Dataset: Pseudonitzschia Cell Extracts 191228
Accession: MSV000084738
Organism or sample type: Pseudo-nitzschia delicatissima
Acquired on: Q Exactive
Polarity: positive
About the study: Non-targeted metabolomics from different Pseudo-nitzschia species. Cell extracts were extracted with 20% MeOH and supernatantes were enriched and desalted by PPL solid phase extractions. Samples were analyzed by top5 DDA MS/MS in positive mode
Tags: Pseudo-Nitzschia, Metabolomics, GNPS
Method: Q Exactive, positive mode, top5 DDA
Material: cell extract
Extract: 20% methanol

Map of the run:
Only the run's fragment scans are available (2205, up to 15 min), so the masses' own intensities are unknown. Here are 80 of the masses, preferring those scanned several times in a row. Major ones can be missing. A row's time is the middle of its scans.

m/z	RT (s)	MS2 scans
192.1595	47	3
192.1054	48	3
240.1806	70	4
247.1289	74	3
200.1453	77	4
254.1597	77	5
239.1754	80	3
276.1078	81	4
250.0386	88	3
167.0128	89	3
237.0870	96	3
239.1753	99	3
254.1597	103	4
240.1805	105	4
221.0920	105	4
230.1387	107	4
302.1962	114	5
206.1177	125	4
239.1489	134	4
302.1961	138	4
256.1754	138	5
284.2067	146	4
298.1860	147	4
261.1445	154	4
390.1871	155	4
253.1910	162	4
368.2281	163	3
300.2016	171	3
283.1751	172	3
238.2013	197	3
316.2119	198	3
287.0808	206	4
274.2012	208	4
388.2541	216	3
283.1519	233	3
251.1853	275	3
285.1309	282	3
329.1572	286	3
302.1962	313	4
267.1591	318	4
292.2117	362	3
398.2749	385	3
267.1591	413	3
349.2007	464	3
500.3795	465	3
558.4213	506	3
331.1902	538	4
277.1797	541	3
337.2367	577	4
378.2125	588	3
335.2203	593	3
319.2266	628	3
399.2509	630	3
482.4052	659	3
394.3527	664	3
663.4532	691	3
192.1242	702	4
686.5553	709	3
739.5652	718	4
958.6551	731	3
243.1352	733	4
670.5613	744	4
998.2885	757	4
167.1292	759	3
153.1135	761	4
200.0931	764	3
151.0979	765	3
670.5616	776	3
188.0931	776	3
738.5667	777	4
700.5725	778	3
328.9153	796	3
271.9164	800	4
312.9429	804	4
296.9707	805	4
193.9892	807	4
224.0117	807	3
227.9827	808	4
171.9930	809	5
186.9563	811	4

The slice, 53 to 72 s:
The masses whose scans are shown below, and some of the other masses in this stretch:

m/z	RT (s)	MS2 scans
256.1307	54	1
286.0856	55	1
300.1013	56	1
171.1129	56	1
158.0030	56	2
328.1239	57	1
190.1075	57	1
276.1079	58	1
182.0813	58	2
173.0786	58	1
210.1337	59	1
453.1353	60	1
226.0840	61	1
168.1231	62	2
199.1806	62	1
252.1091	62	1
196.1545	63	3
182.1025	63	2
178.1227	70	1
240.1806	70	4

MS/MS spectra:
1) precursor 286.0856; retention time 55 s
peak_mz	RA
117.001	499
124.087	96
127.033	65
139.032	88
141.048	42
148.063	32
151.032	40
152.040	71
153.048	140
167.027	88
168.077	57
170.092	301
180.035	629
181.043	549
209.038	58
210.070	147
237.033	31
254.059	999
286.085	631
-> Likely formula C11H15N3O4S ([M+H]+, ion C11H16N3O4S+). (p = 0.84).
Fragment ions: 117.001 = C4H5O2S+; 124.087 = C6H10N3+; 127.033 = C5H7N2S+; 139.032 = C6H7N2S+; 141.048 = C6H9N2S+; 151.032 = C7H7N2S+; 153.048 = C7H9N2S+; 167.027 = C7H7N2OS+; 168.077 = C7H10N3O2+; 170.092 = C7H12N3O2+; 180.035 = C8H8N2OS+•; 181.043 = C8H9N2OS+; 209.038 = C9H9N2O2S+; 210.070 = C9H12N3OS+; 254.059 = C10H12N3O3S+; 286.085 = C11H16N3O4S+ (precursor)

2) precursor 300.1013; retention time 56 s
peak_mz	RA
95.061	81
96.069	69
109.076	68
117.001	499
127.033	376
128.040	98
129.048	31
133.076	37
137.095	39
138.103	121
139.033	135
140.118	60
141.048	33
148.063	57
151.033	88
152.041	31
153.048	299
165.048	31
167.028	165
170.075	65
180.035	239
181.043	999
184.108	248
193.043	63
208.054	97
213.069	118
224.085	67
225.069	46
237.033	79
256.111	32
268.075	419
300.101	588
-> Likely formula C12H17N3O4S ([M+H]+, ion C12H18N3O4S+). (p = 0.96). Likely class: Carboxylic acids and derivatives.
Fragment ions: 95.061 = C5H7N2+; 109.076 = C6H9N2+; 117.001 = C4H5O2S+; 127.033 = C5H7N2S+; 138.103 = C7H12N3+; 139.033 = C6H7N2S+; 140.118 = C7H14N3+; 151.033 = C7H7N2S+; 153.048 = C7H9N2S+; 167.028 = C7H7N2OS+; 170.075 = C7H12N3S+; 180.035 = C8H8N2OS+•; 181.043 = C8H9N2OS+; 184.108 = C8H14N3O2+; 193.043 = C9H9N2OS+; 208.054 = C9H10N3OS+; 213.069 = C9H13N2O2S+; 224.085 = C10H14N3OS+; 225.069 = C10H13N2O2S+; 237.033 = C10H9N2O3S+; 268.075 = C11H14N3O3S+; 300.101 = C12H18N3O4S+ (precursor)

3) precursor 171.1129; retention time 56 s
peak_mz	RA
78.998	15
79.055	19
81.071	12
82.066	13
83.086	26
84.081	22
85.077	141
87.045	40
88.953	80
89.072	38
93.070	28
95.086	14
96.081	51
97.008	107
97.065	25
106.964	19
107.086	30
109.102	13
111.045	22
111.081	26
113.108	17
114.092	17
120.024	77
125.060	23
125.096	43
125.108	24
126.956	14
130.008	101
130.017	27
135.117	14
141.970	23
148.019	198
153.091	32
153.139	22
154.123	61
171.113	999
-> Ion formula probably C8H15N2O2+.

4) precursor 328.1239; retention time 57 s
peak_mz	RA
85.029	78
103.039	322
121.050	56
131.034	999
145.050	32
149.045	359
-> Likely formula C11H18O10 ([M+NH4]+, ion C11H22NO10+). (p = 0.79).
Fragment ions: 85.029 = C4H5O2+; 103.039 = C4H7O3+; 121.050 = C4H9O4+; 131.034 = C5H7O4+; 149.045 = C5H9O5+

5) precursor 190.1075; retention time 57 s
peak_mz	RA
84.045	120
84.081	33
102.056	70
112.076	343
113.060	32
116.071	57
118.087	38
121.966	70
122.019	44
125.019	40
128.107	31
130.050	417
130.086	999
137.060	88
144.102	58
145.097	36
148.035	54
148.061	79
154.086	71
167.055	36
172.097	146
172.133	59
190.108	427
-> Ion formula C8H16NO4+; adduct and structure open. (p = 1.00).
Fragment ions: 84.045 = C4H6NO+; 102.056 = C4H8NO2+; 112.076 = C6H10NO+; 116.071 = C5H10NO2+; 130.050 = C5H8NO3+; 130.086 = C6H12NO2+; 137.060 = C8H9O2+; 144.102 = C7H14NO2+; 148.061 = C5H10NO4+; 154.086 = C8H12NO2+; 172.097 = C8H14NO3+; 190.108 = C8H16NO4+ (precursor)

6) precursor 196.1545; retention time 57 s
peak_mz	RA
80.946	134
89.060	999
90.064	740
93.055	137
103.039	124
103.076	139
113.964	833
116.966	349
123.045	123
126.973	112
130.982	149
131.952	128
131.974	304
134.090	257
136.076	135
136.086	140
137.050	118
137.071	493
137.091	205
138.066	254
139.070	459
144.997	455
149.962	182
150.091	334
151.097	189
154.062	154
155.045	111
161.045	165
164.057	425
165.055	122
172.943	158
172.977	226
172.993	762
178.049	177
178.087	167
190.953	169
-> Ion formula probably C8H22NO4+. The call may need more than this one scan. Some main peaks are unassigned, so the spectrum may be mixed.

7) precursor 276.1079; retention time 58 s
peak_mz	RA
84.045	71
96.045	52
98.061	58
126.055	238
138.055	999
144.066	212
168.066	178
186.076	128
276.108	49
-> Ion formula C11H18NO7+; adduct and structure open. (p = 1.00). Likely class: Organooxygen compounds.
Fragment ions: 84.045 = C4H6NO+; 96.045 = C5H6NO+; 98.061 = C5H8NO+; 126.055 = C6H8NO2+; 138.055 = C7H8NO2+; 144.066 = C6H10NO3+; 168.066 = C8H10NO3+; 186.076 = C8H12NO4+; 276.108 = C11H18NO7+ (precursor)

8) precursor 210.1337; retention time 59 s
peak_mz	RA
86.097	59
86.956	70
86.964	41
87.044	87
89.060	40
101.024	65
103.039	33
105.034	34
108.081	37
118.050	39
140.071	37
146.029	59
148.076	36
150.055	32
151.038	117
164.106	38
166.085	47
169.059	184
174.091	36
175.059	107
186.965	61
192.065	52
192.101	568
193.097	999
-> Ion formula probably C8H20NO5+. The call may need more than this one scan. Some main peaks are unassigned, so the spectrum may be mixed.

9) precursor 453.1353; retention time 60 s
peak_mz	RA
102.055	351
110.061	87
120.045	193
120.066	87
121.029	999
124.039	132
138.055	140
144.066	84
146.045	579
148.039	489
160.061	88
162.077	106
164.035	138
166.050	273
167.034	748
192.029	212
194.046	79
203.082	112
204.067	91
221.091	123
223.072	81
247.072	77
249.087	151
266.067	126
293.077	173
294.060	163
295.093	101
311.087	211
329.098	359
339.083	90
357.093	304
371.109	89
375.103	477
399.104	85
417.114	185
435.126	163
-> Losses from the precursor: H2O to 435.126, 2 H2O to 417.114. By mass alone: 167.034 C8H7O4+, 166.050 C8H8NO3+, 162.077 C6H12NO4+, 160.061 C6H10NO4+, 148.039 C8H6NO2+, 146.045 C5H8NO4+, 144.066 C6H10NO3+, 138.055 C7H8NO2+, 124.039 C6H6NO2+, 120.066 C4H10NO3+, 102.055 C4H8NO2+. Formula: undetermined. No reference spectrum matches.

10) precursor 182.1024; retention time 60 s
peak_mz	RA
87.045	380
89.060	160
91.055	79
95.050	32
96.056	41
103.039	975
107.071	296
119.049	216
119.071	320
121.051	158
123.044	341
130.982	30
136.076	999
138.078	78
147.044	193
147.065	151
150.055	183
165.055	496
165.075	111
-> Likely formula C6H12O5 ([M+NH4]+, ion C6H16NO5+). Some main peaks are unassigned, so the spectrum may be mixed.

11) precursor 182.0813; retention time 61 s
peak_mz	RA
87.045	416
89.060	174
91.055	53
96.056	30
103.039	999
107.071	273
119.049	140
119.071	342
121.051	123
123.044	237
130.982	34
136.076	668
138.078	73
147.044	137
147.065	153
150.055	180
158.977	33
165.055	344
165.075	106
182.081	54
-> [M+H]+ of C9H11NO3: Tyrosine, NC(Cc1ccc(O)cc1)C(=O)O. (p = 0.93). Likely class: Carboxylic acids and derivatives.
Fragment ions: 87.045 = C4H7O2+; 89.060 = C4H9O2+; 91.055 = C7H7+ benzyl/tropylium; 103.039 = C4H7O3+; 119.049 = C8H7O+; 123.044 = C7H7O2+; 136.076 = C8H10NO+ tyrosine immonium; 147.044 = C9H7O2+; 150.055 = C8H8NO2+; 165.055 = C9H9O3+; 182.081 = C9H12NO3+ (precursor)
Possible structures for C9H11NO3 [M+H]+ (probability): Tyrosine, NC(Cc1ccc(O)cc1)C(=O)O 0.93; none of these 0.07

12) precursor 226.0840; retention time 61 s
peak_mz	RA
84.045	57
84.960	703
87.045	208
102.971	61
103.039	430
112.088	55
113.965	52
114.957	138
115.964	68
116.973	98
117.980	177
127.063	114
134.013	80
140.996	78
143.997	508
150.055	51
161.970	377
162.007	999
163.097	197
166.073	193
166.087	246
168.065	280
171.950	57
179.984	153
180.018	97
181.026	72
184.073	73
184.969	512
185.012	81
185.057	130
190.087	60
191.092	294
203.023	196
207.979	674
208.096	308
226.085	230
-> Probably not a sample metabolite as such: calcium adduct ion, CaC5H18N2O5+. (p = 0.52)

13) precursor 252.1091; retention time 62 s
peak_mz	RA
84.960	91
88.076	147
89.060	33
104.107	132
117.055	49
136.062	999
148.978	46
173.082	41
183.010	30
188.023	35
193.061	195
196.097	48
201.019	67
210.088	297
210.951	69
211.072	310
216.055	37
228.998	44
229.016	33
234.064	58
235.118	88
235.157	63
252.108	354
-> Likely formula C10H13N5O3 ([M+H]+, ion C10H14N5O3+). (p = 0.86).
Fragment ions: 88.076 = C4H10NO+; 117.055 = C5H9O3+; 136.062 = C5H6N5+; 173.082 = C9H9N4+; 193.061 = C9H9N2O3+; 210.088 = C9H12N3O3+; 252.108 = C10H14N5O3+ (precursor)
Possible structures for C10H13N5O3 [M+H]+ (probability): Deoxyadenosine, Nc1ncnc2c1ncn2C1CC(O)C(CO)O1 0.07; Oxetanocin A, Nc1ncnc2c1ncn2C1OC(CO)C1CO 0.04; cordycepin, Nc1ncnc2c1ncn2C1OC(CO)CC1O 0.04; none of these 0.85

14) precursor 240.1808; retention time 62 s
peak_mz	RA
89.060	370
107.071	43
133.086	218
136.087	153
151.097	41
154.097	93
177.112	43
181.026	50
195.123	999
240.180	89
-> [M+NH4]+ of C10H22O5, probably 3,6,9,12-Tetraoxatetradecan-1-ol, CCOCCOCCOCCOCCO. (p = 0.71). Likely class: Organooxygen compounds.
Fragment ions: 89.060 = C4H9O2+; 107.071 = C4H11O3+ (*OCCOCCO); 151.097 = C6H15O4+ (*OCCOCCOCCO); 177.112 = C8H17O4+; 195.123 = C8H19O5+; 240.180 = C10H26NO5+ (precursor)
Possible structures for C10H22O5 [M+NH4]+ (probability): 3,6,9,12-Tetraoxatetradecan-1-ol, CCOCCOCCOCCOCCO 0.71; none of these 0.29

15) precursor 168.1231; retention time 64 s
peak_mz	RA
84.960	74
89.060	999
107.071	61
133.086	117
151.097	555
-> [M+NH4]+ of C6H14O4, probably Triethylene glycol, OCCOCCOCCO. (p = 0.81). Likely class: Organooxygen compounds.
Fragment ions: 89.060 = C4H9O2+ (*CCOCCO); 107.071 = C4H11O3+ (*OCCOCCO); 133.086 = C6H13O3+; 151.097 = C6H15O4+
Possible structures for C6H14O4 [M+NH4]+ (probability): Triethylene glycol, OCCOCCOCCO 0.81; none of these 0.19

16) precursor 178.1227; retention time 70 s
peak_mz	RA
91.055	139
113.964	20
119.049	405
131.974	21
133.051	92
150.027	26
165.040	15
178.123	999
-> Ion formula C11H16NO+; adduct and structure open. (p = 1.00).
Fragment ions: 91.055 = C7H7+; 119.049 = C8H7O+; 178.123 = C11H16NO+ (precursor)
Possible structures for C11H16NO [M]+ (probability): trimethyl(phenacyl)azanium, C[N+](C)(C)CC(=O)c1ccccc1 0.51; none of these 0.49

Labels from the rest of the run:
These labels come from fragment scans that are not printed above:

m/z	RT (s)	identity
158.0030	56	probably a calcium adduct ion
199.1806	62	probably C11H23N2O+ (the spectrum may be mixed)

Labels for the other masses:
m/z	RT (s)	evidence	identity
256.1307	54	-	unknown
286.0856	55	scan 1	probably C11H15N3O4S [M+H]+
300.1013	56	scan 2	probably C12H17N3O4S [M+H]+
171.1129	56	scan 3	tentatively C8H15N2O2+
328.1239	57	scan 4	probably C11H18O10 [M+NH4]+
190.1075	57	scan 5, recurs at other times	C8H16NO4+ (perhaps background, or a peak's tail)
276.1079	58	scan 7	C11H18NO7+
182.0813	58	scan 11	Tyrosine, C9H11NO3 [M+H]+
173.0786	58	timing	probably [M+Na]+ of the molecule that gives 168.1231 (likely Triethylene glycol), usually a lab contaminant
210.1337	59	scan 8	tentatively C8H20NO5+ (the spectrum may be mixed)
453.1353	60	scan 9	unknown
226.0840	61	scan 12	probably a calcium adduct ion
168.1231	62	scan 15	likely Triethylene glycol, C6H14O4 [M+NH4]+, usually a lab contaminant
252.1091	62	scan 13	probably C10H13N5O3 [M+H]+
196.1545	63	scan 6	tentatively C8H22NO4+ (the spectrum may be mixed)
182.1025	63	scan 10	probably C6H12O5 [M+NH4]+ (the spectrum may be mixed)
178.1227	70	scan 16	C11H16NO+
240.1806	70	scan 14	likely 3,6,9,12-Tetraoxatetradecan-1-ol, C10H22O5 [M+NH4]+, usually a lab contaminant

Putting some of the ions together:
- At 62 s, 2 masses probably come from one molecule, likely Triethylene glycol (C6H14O4), usually a lab contaminant: 168.1231 [M+NH4]+ and 173.0786 [M+Na]+.